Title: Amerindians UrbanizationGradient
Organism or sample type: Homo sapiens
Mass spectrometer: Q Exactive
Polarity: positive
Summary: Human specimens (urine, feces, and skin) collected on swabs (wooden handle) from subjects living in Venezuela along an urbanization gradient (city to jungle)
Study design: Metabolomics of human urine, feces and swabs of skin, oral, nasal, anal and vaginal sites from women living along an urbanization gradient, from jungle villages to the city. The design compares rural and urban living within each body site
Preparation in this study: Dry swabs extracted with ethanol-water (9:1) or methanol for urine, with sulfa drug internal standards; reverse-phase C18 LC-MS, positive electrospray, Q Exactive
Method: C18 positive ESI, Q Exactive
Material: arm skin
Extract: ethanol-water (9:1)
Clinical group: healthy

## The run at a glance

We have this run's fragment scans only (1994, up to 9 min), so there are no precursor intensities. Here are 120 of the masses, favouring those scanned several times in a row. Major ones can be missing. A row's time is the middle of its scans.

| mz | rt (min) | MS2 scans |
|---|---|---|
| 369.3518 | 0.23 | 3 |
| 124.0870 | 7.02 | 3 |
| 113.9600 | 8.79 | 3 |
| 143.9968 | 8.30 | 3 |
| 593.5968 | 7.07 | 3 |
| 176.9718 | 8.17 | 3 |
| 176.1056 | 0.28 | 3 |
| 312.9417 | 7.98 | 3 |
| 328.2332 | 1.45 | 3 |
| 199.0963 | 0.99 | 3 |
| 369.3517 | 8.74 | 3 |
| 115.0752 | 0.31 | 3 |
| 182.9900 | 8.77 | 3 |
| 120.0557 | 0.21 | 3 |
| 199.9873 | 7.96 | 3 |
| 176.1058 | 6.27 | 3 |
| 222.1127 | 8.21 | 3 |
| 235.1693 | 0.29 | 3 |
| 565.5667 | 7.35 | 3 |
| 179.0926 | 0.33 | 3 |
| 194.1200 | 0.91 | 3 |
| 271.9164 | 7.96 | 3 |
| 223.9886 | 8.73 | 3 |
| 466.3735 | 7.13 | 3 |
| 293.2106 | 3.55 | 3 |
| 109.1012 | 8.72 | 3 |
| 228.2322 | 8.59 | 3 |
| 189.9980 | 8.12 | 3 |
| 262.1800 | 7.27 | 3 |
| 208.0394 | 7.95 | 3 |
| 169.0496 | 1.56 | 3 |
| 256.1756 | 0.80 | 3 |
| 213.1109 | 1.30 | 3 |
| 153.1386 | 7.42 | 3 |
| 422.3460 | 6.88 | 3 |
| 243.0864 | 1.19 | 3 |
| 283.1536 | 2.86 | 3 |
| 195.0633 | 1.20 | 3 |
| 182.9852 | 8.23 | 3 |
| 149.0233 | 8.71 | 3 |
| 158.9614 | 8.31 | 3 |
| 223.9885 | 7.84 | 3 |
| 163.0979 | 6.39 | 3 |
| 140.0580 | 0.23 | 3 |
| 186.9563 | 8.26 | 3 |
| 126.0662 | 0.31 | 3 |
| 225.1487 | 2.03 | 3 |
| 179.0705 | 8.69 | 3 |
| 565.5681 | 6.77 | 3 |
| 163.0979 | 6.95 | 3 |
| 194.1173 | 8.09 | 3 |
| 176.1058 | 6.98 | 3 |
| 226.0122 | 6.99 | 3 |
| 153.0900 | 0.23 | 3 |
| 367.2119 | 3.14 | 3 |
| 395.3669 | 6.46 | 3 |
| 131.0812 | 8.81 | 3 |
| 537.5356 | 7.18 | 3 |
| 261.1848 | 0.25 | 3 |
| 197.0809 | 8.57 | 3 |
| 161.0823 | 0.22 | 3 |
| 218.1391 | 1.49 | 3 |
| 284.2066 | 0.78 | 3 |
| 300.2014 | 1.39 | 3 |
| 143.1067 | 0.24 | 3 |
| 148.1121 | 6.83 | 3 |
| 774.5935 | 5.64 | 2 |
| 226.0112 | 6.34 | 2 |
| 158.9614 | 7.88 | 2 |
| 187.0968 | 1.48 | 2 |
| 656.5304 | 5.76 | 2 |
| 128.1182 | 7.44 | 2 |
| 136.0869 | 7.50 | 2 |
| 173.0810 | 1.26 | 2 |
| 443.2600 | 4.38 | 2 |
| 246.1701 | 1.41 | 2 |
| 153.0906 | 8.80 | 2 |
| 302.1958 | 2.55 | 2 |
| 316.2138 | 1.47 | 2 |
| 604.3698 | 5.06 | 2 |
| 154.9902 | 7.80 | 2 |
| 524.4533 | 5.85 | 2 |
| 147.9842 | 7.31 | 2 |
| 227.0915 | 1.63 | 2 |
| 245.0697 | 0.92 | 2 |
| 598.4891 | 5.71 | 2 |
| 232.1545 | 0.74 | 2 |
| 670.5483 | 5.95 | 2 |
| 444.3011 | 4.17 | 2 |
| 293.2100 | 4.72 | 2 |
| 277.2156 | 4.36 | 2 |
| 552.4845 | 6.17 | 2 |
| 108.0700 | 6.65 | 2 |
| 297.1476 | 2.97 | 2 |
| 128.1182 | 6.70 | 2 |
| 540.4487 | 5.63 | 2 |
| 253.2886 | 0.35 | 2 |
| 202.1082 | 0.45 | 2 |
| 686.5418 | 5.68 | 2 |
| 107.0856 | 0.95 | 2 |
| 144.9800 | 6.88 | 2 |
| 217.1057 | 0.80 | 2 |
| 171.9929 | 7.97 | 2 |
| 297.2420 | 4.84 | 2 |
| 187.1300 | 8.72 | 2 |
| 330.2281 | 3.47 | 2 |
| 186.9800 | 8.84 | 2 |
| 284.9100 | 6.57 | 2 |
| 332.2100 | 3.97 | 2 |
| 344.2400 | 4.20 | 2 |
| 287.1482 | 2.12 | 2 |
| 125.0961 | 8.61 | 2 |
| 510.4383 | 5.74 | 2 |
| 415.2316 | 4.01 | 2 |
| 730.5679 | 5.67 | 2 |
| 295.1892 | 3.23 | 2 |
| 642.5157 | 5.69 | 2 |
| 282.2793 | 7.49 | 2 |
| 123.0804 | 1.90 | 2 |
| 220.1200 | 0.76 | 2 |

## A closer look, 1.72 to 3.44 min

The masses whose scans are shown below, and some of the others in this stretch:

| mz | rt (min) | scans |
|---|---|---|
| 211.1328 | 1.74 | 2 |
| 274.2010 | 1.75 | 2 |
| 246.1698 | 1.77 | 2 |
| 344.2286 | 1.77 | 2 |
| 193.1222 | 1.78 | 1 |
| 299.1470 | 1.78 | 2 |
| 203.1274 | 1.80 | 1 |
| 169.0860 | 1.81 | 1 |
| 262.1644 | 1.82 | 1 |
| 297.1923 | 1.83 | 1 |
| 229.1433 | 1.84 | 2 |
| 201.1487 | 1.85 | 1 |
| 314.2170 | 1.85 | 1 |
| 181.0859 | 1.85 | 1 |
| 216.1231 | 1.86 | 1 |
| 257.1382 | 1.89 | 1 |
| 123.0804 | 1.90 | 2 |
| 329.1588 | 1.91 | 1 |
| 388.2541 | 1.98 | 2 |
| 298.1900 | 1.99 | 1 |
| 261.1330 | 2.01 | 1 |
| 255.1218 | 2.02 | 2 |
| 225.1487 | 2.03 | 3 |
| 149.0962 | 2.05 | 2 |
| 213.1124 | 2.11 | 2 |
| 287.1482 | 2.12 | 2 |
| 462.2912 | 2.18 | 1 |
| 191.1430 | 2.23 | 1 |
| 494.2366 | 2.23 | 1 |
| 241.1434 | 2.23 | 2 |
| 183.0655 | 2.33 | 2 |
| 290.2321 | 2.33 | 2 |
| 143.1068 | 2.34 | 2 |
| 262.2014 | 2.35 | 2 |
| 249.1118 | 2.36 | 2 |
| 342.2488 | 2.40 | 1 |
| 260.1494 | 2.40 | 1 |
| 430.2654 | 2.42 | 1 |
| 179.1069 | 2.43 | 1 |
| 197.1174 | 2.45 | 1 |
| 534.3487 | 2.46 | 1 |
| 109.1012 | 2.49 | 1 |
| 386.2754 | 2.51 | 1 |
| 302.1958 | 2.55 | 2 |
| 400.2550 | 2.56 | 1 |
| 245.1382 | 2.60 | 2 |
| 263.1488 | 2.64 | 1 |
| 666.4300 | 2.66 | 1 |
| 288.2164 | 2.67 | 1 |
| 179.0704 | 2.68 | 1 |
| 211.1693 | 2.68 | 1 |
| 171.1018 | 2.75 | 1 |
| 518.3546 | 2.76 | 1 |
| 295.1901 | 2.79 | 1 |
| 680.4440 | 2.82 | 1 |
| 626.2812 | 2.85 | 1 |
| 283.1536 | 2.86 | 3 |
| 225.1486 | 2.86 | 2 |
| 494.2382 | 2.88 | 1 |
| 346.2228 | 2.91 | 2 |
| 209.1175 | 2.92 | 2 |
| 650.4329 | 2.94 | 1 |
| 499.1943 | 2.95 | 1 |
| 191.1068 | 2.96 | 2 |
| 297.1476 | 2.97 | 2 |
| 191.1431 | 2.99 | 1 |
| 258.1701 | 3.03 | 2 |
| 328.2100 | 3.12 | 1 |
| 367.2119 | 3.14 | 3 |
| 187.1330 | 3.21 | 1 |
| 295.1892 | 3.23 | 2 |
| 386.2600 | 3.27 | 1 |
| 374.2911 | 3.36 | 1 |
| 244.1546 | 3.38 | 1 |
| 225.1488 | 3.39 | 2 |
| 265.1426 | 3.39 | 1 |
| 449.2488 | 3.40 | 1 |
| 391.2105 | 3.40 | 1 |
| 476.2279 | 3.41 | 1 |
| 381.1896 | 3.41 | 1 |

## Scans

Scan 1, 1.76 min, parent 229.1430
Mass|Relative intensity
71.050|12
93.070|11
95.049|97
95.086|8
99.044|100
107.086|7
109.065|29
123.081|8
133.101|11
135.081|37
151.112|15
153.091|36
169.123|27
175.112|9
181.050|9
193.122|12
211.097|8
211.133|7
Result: Ion C12H21O4+, likely [M+H]+ of C12H20O4; structure open. Estimated probability 0.96.
Peaks:
- m/z 71.050 C4H7O+
- m/z 93.070 C7H9+
- m/z 95.049 C6H7O+
- m/z 95.086 C7H11+
- m/z 99.044 C5H7O2+
- m/z 107.086 C8H11+
- m/z 109.065 C7H9O+
- m/z 133.101 C10H13+
- m/z 135.081 C9H11O+
- m/z 151.112 C10H15O+ loss of C2H6O3
- m/z 153.091 C9H13O2+ loss of C3H8O2
- m/z 169.123 C10H17O2+ loss of C2H4O2
- m/z 175.112 C12H15O+ loss of 3 H2O
- m/z 193.122 C12H17O2+ loss of 2 H2O
- m/z 211.133 C12H19O3+ loss of H2O

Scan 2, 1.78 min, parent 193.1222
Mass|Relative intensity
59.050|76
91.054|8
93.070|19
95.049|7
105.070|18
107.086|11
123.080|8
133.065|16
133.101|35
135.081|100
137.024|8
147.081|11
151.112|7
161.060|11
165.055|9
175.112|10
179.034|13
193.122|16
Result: Appears at about the same time as scan 1, and the two masses fit one molecule, C12H20O4, as [M+H]+ there and [M+H-2H2O]+ here. So this ion is probably C12H17O2+.
Peaks:
- m/z 59.050 C3H7O+
- m/z 91.054 C7H7+
- m/z 93.070 C7H9+
- m/z 95.049 C6H7O+ loss of C6H10O
- m/z 105.070 C8H9+ loss of C4H8O2
- m/z 107.086 C8H11+ loss of C4H6O2
- m/z 133.065 C9H9O+ loss of C3H8O
- m/z 133.101 C10H13+ loss of C2H4O2
- m/z 135.081 C9H11O+ loss of C3H6O
- m/z 147.081 C10H11O+ loss of C2H6O
- m/z 151.112 C10H15O+ loss of C2H2O
- m/z 175.112 C12H15O+ loss of H2O
- m/z 193.122 precursor

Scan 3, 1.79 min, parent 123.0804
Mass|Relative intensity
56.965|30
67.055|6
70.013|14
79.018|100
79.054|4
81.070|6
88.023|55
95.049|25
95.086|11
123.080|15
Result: Ion C8H11O+, likely [M+H]+ of C8H10O; structure open. Estimated probability 0.97.
Peaks:
- m/z 67.055 C5H7+ loss of C3H4O
- m/z 79.018 C5H3O+ loss of C3H8
- m/z 79.054 C6H7+ loss of C2H4O
- m/z 81.070 C6H9+ loss of C2H2O
- m/z 95.049 C6H7O+ loss of C2H4
- m/z 95.086 C7H11+ loss of CO

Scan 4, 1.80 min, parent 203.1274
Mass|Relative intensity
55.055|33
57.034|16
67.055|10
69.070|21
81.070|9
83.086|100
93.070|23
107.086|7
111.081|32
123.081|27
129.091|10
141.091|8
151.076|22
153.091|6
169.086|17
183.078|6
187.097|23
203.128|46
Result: The ion is C10H19O4+. Estimated probability 1.00.
Peaks:
- m/z 55.055 C4H7+
- m/z 57.034 C3H5O+
- m/z 67.055 C5H7+
- m/z 69.070 C5H9+
- m/z 81.070 C6H9+
- m/z 83.086 C6H11+
- m/z 93.070 C7H9+
- m/z 107.086 C8H11+
- m/z 111.081 C7H11O+ loss of C3H8O3
- m/z 129.091 C7H13O2+ loss of C3H6O2
- m/z 141.091 C8H13O2+ loss of C2H6O2
- m/z 151.076 C9H11O2+
- m/z 153.091 C9H13O2+
- m/z 169.086 C9H13O3+
- m/z 187.097 C9H15O4+ loss of CH4
- m/z 203.128 precursor

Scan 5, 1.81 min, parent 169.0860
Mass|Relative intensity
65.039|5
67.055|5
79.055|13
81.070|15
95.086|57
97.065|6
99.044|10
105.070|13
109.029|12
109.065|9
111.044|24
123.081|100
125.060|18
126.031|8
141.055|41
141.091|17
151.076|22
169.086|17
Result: Level 3: related to the [M+H]+ ion of Terrein, CCCC1CC(=O)C(=O)C1=O, with +CH2 (+14.0157 Da). That gives C9H12O3 ([M+H]+). Treat the relationship as a lead only.
Peaks:
- m/z 65.039 C5H5+
- m/z 67.055 C5H7+
- m/z 79.055 C6H7+ loss of C3H6O3
- m/z 81.070 C6H9+ loss of C3H4O3
- m/z 95.086 C7H11+ loss of C2H2O3
- m/z 97.065 C6H9O+ loss of C3H4O2
- m/z 99.044 C5H7O2+ loss of C4H6O
- m/z 105.070 C8H9+ loss of CH2O2 + H2O
- m/z 109.029 C6H5O2+ loss of C3H8O
- m/z 109.065 C7H9O+ loss of C2H4O2
- m/z 111.044 C6H7O2+ loss of C3H6O
- m/z 125.060 C7H9O2+ loss of C2H4O
- m/z 141.091 C8H13O2+ loss of CO
- m/z 151.076 C9H11O2+ loss of H2O
- m/z 169.086 precursor

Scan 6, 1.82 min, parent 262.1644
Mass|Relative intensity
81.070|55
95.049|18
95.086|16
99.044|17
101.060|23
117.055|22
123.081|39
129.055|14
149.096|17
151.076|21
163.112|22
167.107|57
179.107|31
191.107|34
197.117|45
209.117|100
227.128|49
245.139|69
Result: Ion C12H24NO5+, likely [M+NH4]+ of C12H20O5; structure open. Estimated probability 0.99.
Peaks:
- m/z 81.070 C6H9+
- m/z 95.049 C6H7O+
- m/z 95.086 C7H11+
- m/z 99.044 C5H7O2+
- m/z 101.060 C5H9O2+
- m/z 117.055 C5H9O3+
- m/z 129.055 C6H9O3+
- m/z 149.096 C10H13O+
- m/z 151.076 C9H11O2+
- m/z 163.112 C11H15O+
- m/z 167.107 C10H15O2+
- m/z 179.107 C11H15O2+
- m/z 191.107 C12H15O2+
- m/z 197.117 C11H17O3+
- m/z 209.117 C12H17O3+ loss of 2 H2O + NH3
- m/z 227.128 C12H19O4+ loss of H2O + NH3
- m/z 245.139 C12H21O5+ loss of NH3

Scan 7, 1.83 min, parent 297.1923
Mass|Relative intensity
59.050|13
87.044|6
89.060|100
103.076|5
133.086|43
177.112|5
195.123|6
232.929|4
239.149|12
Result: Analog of Tetraethyleneglycol monobutyl ether (CCCCOCCOCCOCCOCCO); mass difference +46.0055, +CH2O2. Formula C13H28O7, [M+H]+. The formula is firmer than the structure.
Peaks:
- m/z 59.050 C3H7O+
- m/z 87.044 C4H7O2+
- m/z 89.060 C4H9O2+
- m/z 103.076 C5H11O2+
- m/z 133.086 C6H13O3+
- m/z 177.112 C8H17O4+
- m/z 195.123 C8H19O5+

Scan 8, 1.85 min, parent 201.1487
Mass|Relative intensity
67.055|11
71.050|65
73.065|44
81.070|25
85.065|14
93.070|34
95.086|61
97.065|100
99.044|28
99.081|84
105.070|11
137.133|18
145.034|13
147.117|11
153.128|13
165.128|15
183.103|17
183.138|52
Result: Ion C11H21O3+, likely [M+H]+ of C11H20O3; structure open. Estimated probability 0.87.
Peaks:
- m/z 67.055 C5H7+
- m/z 71.050 C4H7O+
- m/z 73.065 C4H9O+
- m/z 81.070 C6H9+
- m/z 85.065 C5H9O+
- m/z 93.070 C7H9+
- m/z 95.086 C7H11+
- m/z 97.065 C6H9O+
- m/z 99.044 C5H7O2+
- m/z 99.081 C6H11O+
- m/z 105.070 C8H9+
- m/z 137.133 C10H17+ loss of CH2O2 + H2O
- m/z 147.117 C11H15+ loss of 3 H2O
- m/z 153.128 C10H17O+ loss of CH4O2
- m/z 165.128 C11H17O+ loss of 2 H2O
- m/z 183.138 C11H19O2+ loss of H2O

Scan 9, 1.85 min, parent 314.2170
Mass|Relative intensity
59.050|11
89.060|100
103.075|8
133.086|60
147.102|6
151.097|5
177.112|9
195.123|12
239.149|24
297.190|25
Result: Ion C13H32NO7+, likely [M+NH4]+ of C13H28O7; structure open. Estimated probability 1.00.
Peaks:
- m/z 59.050 C3H7O+
- m/z 89.060 C4H9O2+
- m/z 103.075 C5H11O2+
- m/z 133.086 C6H13O3+
- m/z 147.102 C7H15O3+
- m/z 151.097 C6H15O4+
- m/z 195.123 C8H19O5+
- m/z 239.149 C10H23O6+ loss of C3H9NO
- m/z 297.190 C13H29O7+ loss of NH3

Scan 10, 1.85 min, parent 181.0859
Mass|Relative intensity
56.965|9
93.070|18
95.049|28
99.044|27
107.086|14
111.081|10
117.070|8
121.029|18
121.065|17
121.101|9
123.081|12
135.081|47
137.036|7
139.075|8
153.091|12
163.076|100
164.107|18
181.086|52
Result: The ion is C10H13O3+. Estimated probability 1.00.
Peaks:
- m/z 93.070 C7H9+ loss of C3H4O3
- m/z 95.049 C6H7O+ loss of C4H6O2
- m/z 99.044 C5H7O2+ loss of C5H6O
- m/z 107.086 C8H11+ loss of C2H2O3
- m/z 111.081 C7H11O+ loss of C3H2O2
- m/z 117.070 C9H9+ loss of CH2O2 + H2O
- m/z 121.029 C7H5O2+ loss of C3H8O
- m/z 121.065 C8H9O+ loss of C2H4O2
- m/z 135.081 C9H11O+ loss of CH2O2
- m/z 139.075 C8H11O2+ loss of C2H2O
- m/z 153.091 C9H13O2+ loss of CO
- m/z 163.076 C10H11O2+ loss of H2O
- m/z 181.086 precursor

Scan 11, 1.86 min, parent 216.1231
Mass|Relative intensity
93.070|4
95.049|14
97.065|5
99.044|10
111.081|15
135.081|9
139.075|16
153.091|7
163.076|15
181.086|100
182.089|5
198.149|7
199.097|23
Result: Ion C10H18NO4+, likely [M+NH4]+ of C10H14O4; structure open. Estimated probability 0.98.
Ranked candidates for C10H14O4 [M+NH4]+:
- 1-(2-methyl-5-oxooxolan-2-yl)pentane-1,4-dione, CC(=O)CCC(=O)C1(C)CCC(=O)O1, p=15%
- 5-methyl-5-[(5-oxooxolan-2-yl)methyl]oxolan-2-one, CC1(CC2CCC(=O)O2)CCC(=O)O1, p=3%
- none of these, p=82%
Peaks:
- m/z 93.070 C7H9+
- m/z 95.049 C6H7O+
- m/z 97.065 C6H9O+
- m/z 99.044 C5H7O2+
- m/z 111.081 C7H11O+
- m/z 135.081 C9H11O+
- m/z 139.075 C8H11O2+ loss of C2H7NO2
- m/z 153.091 C9H13O2+ loss of CH5NO2
- m/z 163.076 C10H11O2+ loss of 2 H2O + NH3
- m/z 181.086 C10H13O3+ loss of H2O + NH3
- m/z 199.097 C10H15O4+ loss of NH3

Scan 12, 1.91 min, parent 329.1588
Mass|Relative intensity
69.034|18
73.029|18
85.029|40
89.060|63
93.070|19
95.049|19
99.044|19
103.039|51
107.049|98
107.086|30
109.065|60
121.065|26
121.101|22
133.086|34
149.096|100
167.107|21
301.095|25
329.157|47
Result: Ion C16H25O7+, likely [M+H]+ of C16H24O7; structure open. Estimated probability 0.94.
Peaks:
- m/z 69.034 C4H5O+
- m/z 73.029 C3H5O2+
- m/z 85.029 C4H5O2+
- m/z 89.060 C4H9O2+
- m/z 93.070 C7H9+
- m/z 95.049 C6H7O+
- m/z 99.044 C5H7O2+
- m/z 103.039 C4H7O3+
- m/z 107.049 C7H7O+
- m/z 107.086 C8H11+
- m/z 109.065 C7H9O+
- m/z 121.065 C8H9O+
- m/z 121.101 C9H13+
- m/z 133.086 C6H13O3+
- m/z 149.096 C10H13O+
- m/z 167.107 C10H15O2+
- m/z 329.157 precursor

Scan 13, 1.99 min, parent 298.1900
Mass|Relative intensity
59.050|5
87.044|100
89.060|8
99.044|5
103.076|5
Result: By mass alone: 89.060 C4H9O2+, 87.044 C4H7O2+.

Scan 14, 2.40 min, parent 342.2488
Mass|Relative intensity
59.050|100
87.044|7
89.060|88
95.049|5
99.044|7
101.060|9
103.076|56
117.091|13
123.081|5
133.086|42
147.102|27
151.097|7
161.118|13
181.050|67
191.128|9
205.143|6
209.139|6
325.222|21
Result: Ion C15H36NO7+, likely [M+NH4]+ of C15H32O7; structure open. Estimated probability 0.98.
Peaks:
- m/z 59.050 C3H7O+
- m/z 87.044 C4H7O2+
- m/z 89.060 C4H9O2+
- m/z 95.049 C6H7O+
- m/z 99.044 C5H7O2+
- m/z 101.060 C5H9O2+
- m/z 103.076 C5H11O2+
- m/z 117.091 C6H13O2+
- m/z 133.086 C6H13O3+
- m/z 147.102 C7H15O3+
- m/z 151.097 C6H15O4+
- m/z 161.118 C8H17O3+
- m/z 209.139 C9H21O5+
- m/z 325.222 C15H33O7+ loss of NH3

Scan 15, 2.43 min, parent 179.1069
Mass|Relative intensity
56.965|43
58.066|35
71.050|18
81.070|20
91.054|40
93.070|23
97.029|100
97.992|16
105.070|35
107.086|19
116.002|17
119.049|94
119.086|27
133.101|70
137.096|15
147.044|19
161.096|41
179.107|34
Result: The ion is C11H15O2+. Estimated probability 1.00.
Peaks:
- m/z 71.050 C4H7O+
- m/z 81.070 C6H9+ loss of C5H6O2
- m/z 91.054 C7H7+ loss of C4H8O2
- m/z 93.070 C7H9+ loss of C4H6O2
- m/z 97.029 C5H5O2+ loss of C6H10
- m/z 105.070 C8H9+ loss of C3H6O2
- m/z 107.086 C8H11+ loss of C3H4O2
- m/z 119.049 C8H7O+ loss of C3H8O
- m/z 119.086 C9H11+ loss of C2H4O2
- m/z 133.101 C10H13+ loss of CH2O2
- m/z 137.096 C9H13O+ loss of C2H2O
- m/z 161.096 C11H13O+ loss of H2O
- m/z 179.107 precursor

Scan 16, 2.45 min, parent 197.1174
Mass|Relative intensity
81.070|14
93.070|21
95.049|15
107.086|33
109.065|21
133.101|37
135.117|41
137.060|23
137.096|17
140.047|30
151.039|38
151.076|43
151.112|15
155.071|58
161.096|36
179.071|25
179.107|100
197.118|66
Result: [M+H]+ of C11H16O3; a weak lead is Loliolide, CC1(C)CC(O)CC2(C)OC(=O)C=C12 or something close to it. Estimated probability 0.51.
Ranked candidates for C11H16O3 [M+H]+:
- Loliolide, CC1(C)CC(O)CC2(C)OC(=O)C=C12, p=46%
- none of these, p=54%
Peaks:
- m/z 81.070 C6H9+
- m/z 93.070 C7H9+
- m/z 95.049 C6H7O+
- m/z 107.086 C8H11+ loss of C3H6O3
- m/z 109.065 C7H9O+ loss of C4H8O2
- m/z 133.101 C10H13+ loss of CH2O2 + H2O
- m/z 135.117 C10H15+ loss of CH2O3
- m/z 137.060 C8H9O2+ loss of C3H8O
- m/z 137.096 C9H13O+ loss of C2H4O2
- m/z 140.047 C7H8O3+•
- m/z 151.076 C9H11O2+ loss of C2H6O
- m/z 151.112 C10H15O+ loss of CH2O2
- m/z 155.071 C8H11O3+ loss of C3H6
- m/z 161.096 C11H13O+ loss of 2 H2O
- m/z 179.107 C11H15O2+ loss of H2O
- m/z 197.118 precursor

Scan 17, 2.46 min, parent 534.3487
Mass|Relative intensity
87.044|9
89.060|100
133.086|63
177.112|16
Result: Ion C23H52NO12+, likely [M+NH4]+ of C23H48O12; structure open. Estimated probability 0.99.
Peaks:
- m/z 87.044 C4H7O2+
- m/z 89.060 C4H9O2+
- m/z 133.086 C6H13O3+
- m/z 177.112 C8H17O4+

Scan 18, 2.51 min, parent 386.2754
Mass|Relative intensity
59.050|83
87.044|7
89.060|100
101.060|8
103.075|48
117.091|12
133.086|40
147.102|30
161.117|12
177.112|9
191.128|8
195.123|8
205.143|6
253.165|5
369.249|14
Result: Ion C17H40NO8+, likely [M+NH4]+ of C17H36O8; structure open. Estimated probability 0.98.
Peaks:
- m/z 59.050 C3H7O+
- m/z 87.044 C4H7O2+
- m/z 89.060 C4H9O2+
- m/z 101.060 C5H9O2+
- m/z 103.075 C5H11O2+
- m/z 117.091 C6H13O2+
- m/z 133.086 C6H13O3+
- m/z 147.102 C7H15O3+
- m/z 161.117 C8H17O3+
- m/z 177.112 C8H17O4+
- m/z 191.128 C9H19O4+
- m/z 195.123 C8H19O5+
- m/z 205.143 C10H21O4+
- m/z 253.165 C11H25O6+
- m/z 369.249 C17H37O8+ loss of NH3

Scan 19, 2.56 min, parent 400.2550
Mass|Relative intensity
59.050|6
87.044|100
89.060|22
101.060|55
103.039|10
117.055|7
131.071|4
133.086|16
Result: Ion C17H38NO9+, likely [M+NH4]+ of C17H34O9; structure open. Estimated probability 0.97.
Ranked candidates for C17H34O9 [M+NH4]+:
- COCCOCCOCCOCCOCCOCCOCCC(=O)OC, p=16%
- CCOC(=O)CCOCCOCCOCCOCCOCCOCCO, p=12%
- none of these, p=72%
Peaks:
- m/z 59.050 C3H7O+
- m/z 87.044 C4H7O2+
- m/z 89.060 C4H9O2+
- m/z 101.060 C5H9O2+
- m/z 103.039 C4H7O3+
- m/z 117.055 C5H9O3+
- m/z 131.071 C6H11O3+
- m/z 133.086 C6H13O3+

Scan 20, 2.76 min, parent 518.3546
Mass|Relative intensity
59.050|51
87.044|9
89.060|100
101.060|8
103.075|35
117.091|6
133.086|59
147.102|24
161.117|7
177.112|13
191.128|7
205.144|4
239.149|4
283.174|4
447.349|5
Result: Ion C23H52NO11+, likely [M+NH4]+ of C23H48O11; structure open. Estimated probability 0.95. Class: Organooxygen compounds.
Ranked candidates for C23H48O11 [M+NH4]+:
- CC(CO)OCC(C)OCC(C)OCCOCCOCCOCCOCCOCCOCCO (in silico), p=16%
- none of these, p=84%
Peaks:
- m/z 59.050 C3H7O+
- m/z 87.044 C4H7O2+
- m/z 89.060 C4H9O2+
- m/z 101.060 C5H9O2+
- m/z 103.075 C5H11O2+
- m/z 117.091 C6H13O2+
- m/z 133.086 C6H13O3+
- m/z 147.102 C7H15O3+
- m/z 161.117 C8H17O3+
- m/z 177.112 C8H17O4+
- m/z 191.128 C9H19O4+
- m/z 205.144 C10H21O4+
- m/z 239.149 C10H23O6+
- m/z 283.174 C12H27O7+

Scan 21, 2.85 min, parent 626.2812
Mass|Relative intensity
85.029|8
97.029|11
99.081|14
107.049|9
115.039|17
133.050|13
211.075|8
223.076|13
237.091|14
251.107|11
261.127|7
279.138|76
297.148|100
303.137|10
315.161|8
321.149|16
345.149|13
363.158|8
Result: Ion C30H44NO13+, likely [M+NH4]+ of C30H40O13; structure open. Estimated probability 0.99.
Peaks:
- m/z 85.029 C4H5O2+
- m/z 97.029 C5H5O2+
- m/z 99.081 C6H11O+
- m/z 107.049 C7H7O+
- m/z 115.039 C5H7O3+
- m/z 133.050 C5H9O4+
- m/z 211.075 C14H11O2+
- m/z 223.076 C15H11O2+
- m/z 237.091 C16H13O2+
- m/z 251.107 C17H15O2+
- m/z 261.127 C19H17O+
- m/z 279.138 C19H19O2+
- m/z 297.148 C19H21O3+
- m/z 303.137 C21H19O2+
- m/z 315.161 C19H23O4+
- m/z 321.149 C21H21O3+

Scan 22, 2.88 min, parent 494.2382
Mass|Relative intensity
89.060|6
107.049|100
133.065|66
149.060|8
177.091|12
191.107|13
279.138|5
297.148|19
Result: Putatively 1,7-bis(4-hydroxyphenyl)-5-[(2R,3R,4S,5S,6R)-3,4,5-trihydroxy-6-(hydroxymethyl)oxan-2-yl]oxyheptan-3-one (C25H32O9, [M+NH4]+): O=C(CCc1ccc(O)cc1)CC(CCc1ccc(O)cc1)OC1OC(CO)C(O)C(O)C1O A positional isomer or stereoisomer could give the same spectrum.
Peaks:
- m/z 107.049 C7H7O+
- m/z 133.065 C9H9O+
- m/z 149.060 C9H9O2+
- m/z 177.091 C11H13O2+
- m/z 191.107 C12H15O2+
- m/z 297.148 C19H21O3+

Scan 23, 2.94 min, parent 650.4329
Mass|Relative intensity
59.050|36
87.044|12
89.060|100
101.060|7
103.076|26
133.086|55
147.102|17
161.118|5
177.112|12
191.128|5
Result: Ion C29H64NO14+, likely [M+NH4]+ of C29H60O14; structure open. Estimated probability 0.91.
Peaks:
- m/z 59.050 C3H7O+
- m/z 87.044 C4H7O2+
- m/z 89.060 C4H9O2+
- m/z 101.060 C5H9O2+
- m/z 103.076 C5H11O2+
- m/z 133.086 C6H13O3+
- m/z 147.102 C7H15O3+
- m/z 161.118 C8H17O3+
- m/z 177.112 C8H17O4+
- m/z 191.128 C9H19O4+

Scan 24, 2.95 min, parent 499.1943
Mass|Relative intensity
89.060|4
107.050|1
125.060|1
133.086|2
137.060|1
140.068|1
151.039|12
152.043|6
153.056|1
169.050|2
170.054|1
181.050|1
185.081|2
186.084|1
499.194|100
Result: Elutes with scan 22, and together they fit one molecule, C25H32O9, as [M+NH4]+ there and [M+Na]+ here. The ion is then C25H32NaO9+.
Peaks:
- m/z 89.060 C4H9O2+
- m/z 107.050 C7H7O+
- m/z 125.060 C7H9O2+
- m/z 133.086 C6H13O3+
- m/z 137.060 C8H9O2+
- m/z 151.039 C8H7O3+
- m/z 153.056 C8H9O3+
- m/z 169.050 C8H9O4+
- m/z 181.050 C9H9O4+
- m/z 185.081 C9H13O4+
- m/z 499.194 precursor

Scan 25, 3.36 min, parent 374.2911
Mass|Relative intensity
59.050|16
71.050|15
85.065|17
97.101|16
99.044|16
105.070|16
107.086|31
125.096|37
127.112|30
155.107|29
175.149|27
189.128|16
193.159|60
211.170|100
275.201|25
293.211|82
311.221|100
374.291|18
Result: Tentative composition C20H40NO5+. A better scan would help confirm this. Estimated probability 0.60.
Peaks:
- m/z 59.050 C3H7O+
- m/z 71.050 C4H7O+
- m/z 85.065 C5H9O+
- m/z 97.101 C7H13+
- m/z 99.044 C5H7O2+
- m/z 105.070 C8H9+
- m/z 107.086 C8H11+
- m/z 127.112 C8H15O+
- m/z 155.107 C9H15O2+
- m/z 175.149 C13H19+
- m/z 189.128 C13H17O+
- m/z 193.159 C13H21O+
- m/z 211.170 C13H23O2+
- m/z 275.201 C18H27O2+
- m/z 293.211 C18H29O3+
- m/z 311.221 C18H31O4+
- m/z 374.291 precursor

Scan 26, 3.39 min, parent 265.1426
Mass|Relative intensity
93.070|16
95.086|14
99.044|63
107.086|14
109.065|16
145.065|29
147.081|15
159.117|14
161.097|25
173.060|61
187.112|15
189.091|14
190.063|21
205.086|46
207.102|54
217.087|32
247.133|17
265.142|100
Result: Tentative composition C13H22NaO4+. A better scan would help confirm this. Estimated probability 0.61.
Peaks:
- m/z 93.070 C7H9+
- m/z 95.086 C7H11+
- m/z 99.044 C5H7O2+
- m/z 107.086 C8H11+
- m/z 109.065 C7H9O+
- m/z 145.065 C10H9O+
- m/z 147.081 C10H11O+
- m/z 159.117 C12H15+
- m/z 161.097 C11H13O+
- m/z 187.112 C13H15O+
- m/z 265.142 precursor

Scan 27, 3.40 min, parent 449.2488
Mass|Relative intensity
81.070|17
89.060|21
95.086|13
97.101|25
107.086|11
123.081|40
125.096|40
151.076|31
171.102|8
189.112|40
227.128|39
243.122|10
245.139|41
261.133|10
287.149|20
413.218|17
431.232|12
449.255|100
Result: Tentative formulas, best first: C20H37N2O9+ 0.31. By mass alone: 107.086 C8H11+, 97.101 C7H13+, 95.086 C7H11+, 89.060 C4H9O2+, 81.070 C6H9+. Commonly read as 89.060 (polyethylene glycol unit), though other structures fit.

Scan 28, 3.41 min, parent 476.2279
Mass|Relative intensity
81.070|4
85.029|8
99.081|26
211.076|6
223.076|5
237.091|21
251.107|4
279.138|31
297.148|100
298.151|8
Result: Ion C25H34NO8+, likely [M+NH4]+ of C25H30O8; structure open. Estimated probability 0.99.
Ranked candidates for C25H30O8 [M+NH4]+:
- O=C1CCCCc2ccc(O)c(c2)-c2cc(ccc2OC2OC(CO)C(O)C(O)C2O)CC1, p=14%
- O=C1CCCCc2ccc(OC3OC(CO)C(O)C(O)C3O)c(c2)Oc2ccc(cc2)CC1, p=11%
- none of these, p=75%
Peaks:
- m/z 81.070 C6H9+
- m/z 85.029 C4H5O2+
- m/z 99.081 C6H11O+
- m/z 211.076 C14H11O2+
- m/z 223.076 C15H11O2+
- m/z 237.091 C16H13O2+
- m/z 251.107 C17H15O2+
- m/z 279.138 C19H19O2+
- m/z 297.148 C19H21O3+

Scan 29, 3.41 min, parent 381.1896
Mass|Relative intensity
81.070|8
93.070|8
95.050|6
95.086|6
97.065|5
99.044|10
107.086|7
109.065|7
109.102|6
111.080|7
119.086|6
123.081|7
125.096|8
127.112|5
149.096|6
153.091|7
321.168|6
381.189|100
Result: Tentative composition C18H30NaO7+. Another ion of the same compound would help confirm this. Estimated probability 0.81.
Peaks:
- m/z 81.070 C6H9+
- m/z 93.070 C7H9+
- m/z 95.050 C6H7O+
- m/z 95.086 C7H11+
- m/z 97.065 C6H9O+
- m/z 99.044 C5H7O2+
- m/z 107.086 C8H11+
- m/z 109.065 C7H9O+
- m/z 109.102 C8H13+
- m/z 111.080 C7H11O+
- m/z 119.086 C9H11+
- m/z 127.112 C8H15O+
- m/z 149.096 C10H13O+
- m/z 153.091 C9H13O2+
- m/z 321.168 C16H26NaO5+ loss of C2H4O2
- m/z 381.189 precursor

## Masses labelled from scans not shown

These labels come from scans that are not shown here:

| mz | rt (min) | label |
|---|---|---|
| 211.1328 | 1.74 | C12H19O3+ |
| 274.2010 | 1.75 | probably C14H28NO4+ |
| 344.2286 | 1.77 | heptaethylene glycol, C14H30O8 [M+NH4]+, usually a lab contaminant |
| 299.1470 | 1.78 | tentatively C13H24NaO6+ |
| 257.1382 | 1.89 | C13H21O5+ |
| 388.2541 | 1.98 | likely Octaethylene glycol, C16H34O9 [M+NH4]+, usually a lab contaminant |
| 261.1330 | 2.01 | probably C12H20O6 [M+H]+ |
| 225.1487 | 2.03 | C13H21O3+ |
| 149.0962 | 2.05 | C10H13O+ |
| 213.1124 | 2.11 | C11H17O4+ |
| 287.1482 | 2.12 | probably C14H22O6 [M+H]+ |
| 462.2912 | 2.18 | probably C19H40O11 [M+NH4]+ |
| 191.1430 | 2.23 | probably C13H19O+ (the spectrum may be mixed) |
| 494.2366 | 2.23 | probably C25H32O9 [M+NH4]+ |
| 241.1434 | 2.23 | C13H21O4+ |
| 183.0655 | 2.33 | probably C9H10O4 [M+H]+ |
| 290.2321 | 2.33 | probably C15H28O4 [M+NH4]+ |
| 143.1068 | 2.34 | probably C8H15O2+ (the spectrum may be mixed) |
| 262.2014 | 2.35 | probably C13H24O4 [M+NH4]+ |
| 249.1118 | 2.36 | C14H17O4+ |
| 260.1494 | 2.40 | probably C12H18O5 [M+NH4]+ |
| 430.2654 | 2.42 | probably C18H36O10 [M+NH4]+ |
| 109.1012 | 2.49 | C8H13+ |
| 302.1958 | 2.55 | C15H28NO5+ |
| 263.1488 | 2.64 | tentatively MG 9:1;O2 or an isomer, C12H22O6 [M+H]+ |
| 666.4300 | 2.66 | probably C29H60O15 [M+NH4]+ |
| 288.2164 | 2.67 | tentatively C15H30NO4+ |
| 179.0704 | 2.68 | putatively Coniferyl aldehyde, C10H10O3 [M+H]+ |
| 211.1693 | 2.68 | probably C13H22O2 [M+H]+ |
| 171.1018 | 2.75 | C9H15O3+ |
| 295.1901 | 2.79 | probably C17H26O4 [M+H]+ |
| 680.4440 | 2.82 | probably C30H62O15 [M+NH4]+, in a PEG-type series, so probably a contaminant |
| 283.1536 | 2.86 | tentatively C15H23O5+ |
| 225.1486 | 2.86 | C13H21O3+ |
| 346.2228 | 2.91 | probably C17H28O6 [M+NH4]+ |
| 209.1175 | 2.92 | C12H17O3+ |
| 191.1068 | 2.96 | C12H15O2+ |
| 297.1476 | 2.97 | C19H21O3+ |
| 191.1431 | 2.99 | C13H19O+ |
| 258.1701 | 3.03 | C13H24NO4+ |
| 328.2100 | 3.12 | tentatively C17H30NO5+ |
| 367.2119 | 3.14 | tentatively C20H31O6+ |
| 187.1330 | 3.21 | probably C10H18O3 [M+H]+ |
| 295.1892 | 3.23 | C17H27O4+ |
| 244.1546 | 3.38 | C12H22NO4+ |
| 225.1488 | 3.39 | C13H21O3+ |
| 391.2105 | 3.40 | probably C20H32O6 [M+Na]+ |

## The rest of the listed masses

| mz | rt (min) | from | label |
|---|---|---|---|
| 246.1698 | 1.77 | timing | probably [M+NH4]+ of the molecule that gives 229.1433 (C12H20O4) |
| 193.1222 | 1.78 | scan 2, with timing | probably [M+H-2H2O]+ of the molecule that gives 229.1433 (C12H20O4) |
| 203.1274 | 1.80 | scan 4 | C10H19O4+ |
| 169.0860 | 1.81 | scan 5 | probably C9H12O3 [M+H]+ |
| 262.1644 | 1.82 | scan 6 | probably C12H20O5 [M+NH4]+ |
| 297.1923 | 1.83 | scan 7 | probably C13H28O7 [M+H]+ |
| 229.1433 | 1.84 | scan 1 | probably C12H20O4 [M+H]+ |
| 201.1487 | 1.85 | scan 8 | probably C11H20O3 [M+H]+ |
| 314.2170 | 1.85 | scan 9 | probably C13H28O7 [M+NH4]+, in a PEG-type series, so probably a contaminant |
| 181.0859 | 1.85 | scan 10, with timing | probably [M+H-H2O]+ of the molecule that gives 216.1231 (C10H14O4) |
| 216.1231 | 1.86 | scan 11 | probably C10H14O4 [M+NH4]+ |
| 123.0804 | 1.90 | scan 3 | probably C8H10O [M+H]+ |
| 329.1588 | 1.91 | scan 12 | probably C16H24O7 [M+H]+ |
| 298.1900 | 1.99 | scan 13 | unlabelled |
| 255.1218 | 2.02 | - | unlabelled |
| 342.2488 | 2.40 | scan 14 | probably C15H32O7 [M+NH4]+, in a PEG-type series, so probably a contaminant |
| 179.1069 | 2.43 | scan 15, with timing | probably [M+H-H2O]+ of the molecule that gives 197.1174 (tentatively Loliolide or an isomer) |
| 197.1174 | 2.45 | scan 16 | tentatively Loliolide or an isomer, C11H16O3 [M+H]+ |
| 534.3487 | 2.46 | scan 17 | probably C23H48O12 [M+NH4]+, in a PEG-type series, so probably a contaminant |
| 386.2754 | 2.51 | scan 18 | probably C17H36O8 [M+NH4]+, in a PEG-type series, so probably a contaminant |
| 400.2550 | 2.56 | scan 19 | probably C17H34O9 [M+NH4]+ |
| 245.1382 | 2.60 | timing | probably [M+H-H2O]+ of the molecule that gives 263.1488 (tentatively MG 9:1;O2 or an isomer) |
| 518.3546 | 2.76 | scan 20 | probably C23H48O11 [M+NH4]+, in a PEG-type series, so probably a contaminant |
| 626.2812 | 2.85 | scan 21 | probably C30H40O13 [M+NH4]+ |
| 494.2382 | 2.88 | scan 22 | putatively 1,7-bis(4-hydroxyphenyl)-5-[(2R,3R,4S,5S,6R)-3,4,5-trihydroxy-6-(hydroxymethyl)oxan-2-yl]oxyheptan-3-one or an isomer, C25H32O9 [M+NH4]+ |
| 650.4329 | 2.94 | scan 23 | probably C29H60O14 [M+NH4]+ |
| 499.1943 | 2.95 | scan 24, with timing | probably [M+Na]+ of the molecule that gives 494.2382 (C25H32O9) |
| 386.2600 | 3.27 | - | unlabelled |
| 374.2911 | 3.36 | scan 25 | tentatively C20H40NO5+ |
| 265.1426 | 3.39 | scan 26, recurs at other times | tentatively C13H22NaO4+ (perhaps background, or a peak's tail) |
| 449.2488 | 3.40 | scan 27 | unlabelled |
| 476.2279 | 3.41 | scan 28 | probably C25H30O8 [M+NH4]+ |
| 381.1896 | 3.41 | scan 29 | tentatively C18H30NaO7+ |

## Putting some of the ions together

- At 1.84 min, 3 masses probably come from one molecule, C12H20O4: 229.1433 [M+H]+, 246.1698 [M+NH4]+ and 193.1222 [M+H-2H2O]+.
- At 1.86 min, 2 masses probably come from one molecule, C10H14O4: 216.1231 [M+NH4]+ and 181.0859 [M+H-H2O]+.
- At 2.45 min, 2 masses probably come from one molecule, tentatively Loliolide or an isomer (C11H16O3): 197.1174 [M+H]+ and 179.1069 [M+H-H2O]+.
- At 2.64 min, 2 masses probably come from one molecule, tentatively MG 9:1;O2 or an isomer (C12H22O6): 263.1488 [M+H]+ and 245.1382 [M+H-H2O]+.
- At 2.88 min, 2 masses probably come from one molecule, putatively 1,7-bis(4-hydroxyphenyl)-5-[(2R,3R,4S,5S,6R)-3,4,5-trihydroxy-6-(hydroxymethyl)oxan-2-yl]oxyheptan-3-one or an isomer (C25H32O9): 494.2382 [M+NH4]+ and 499.1943 [M+Na]+.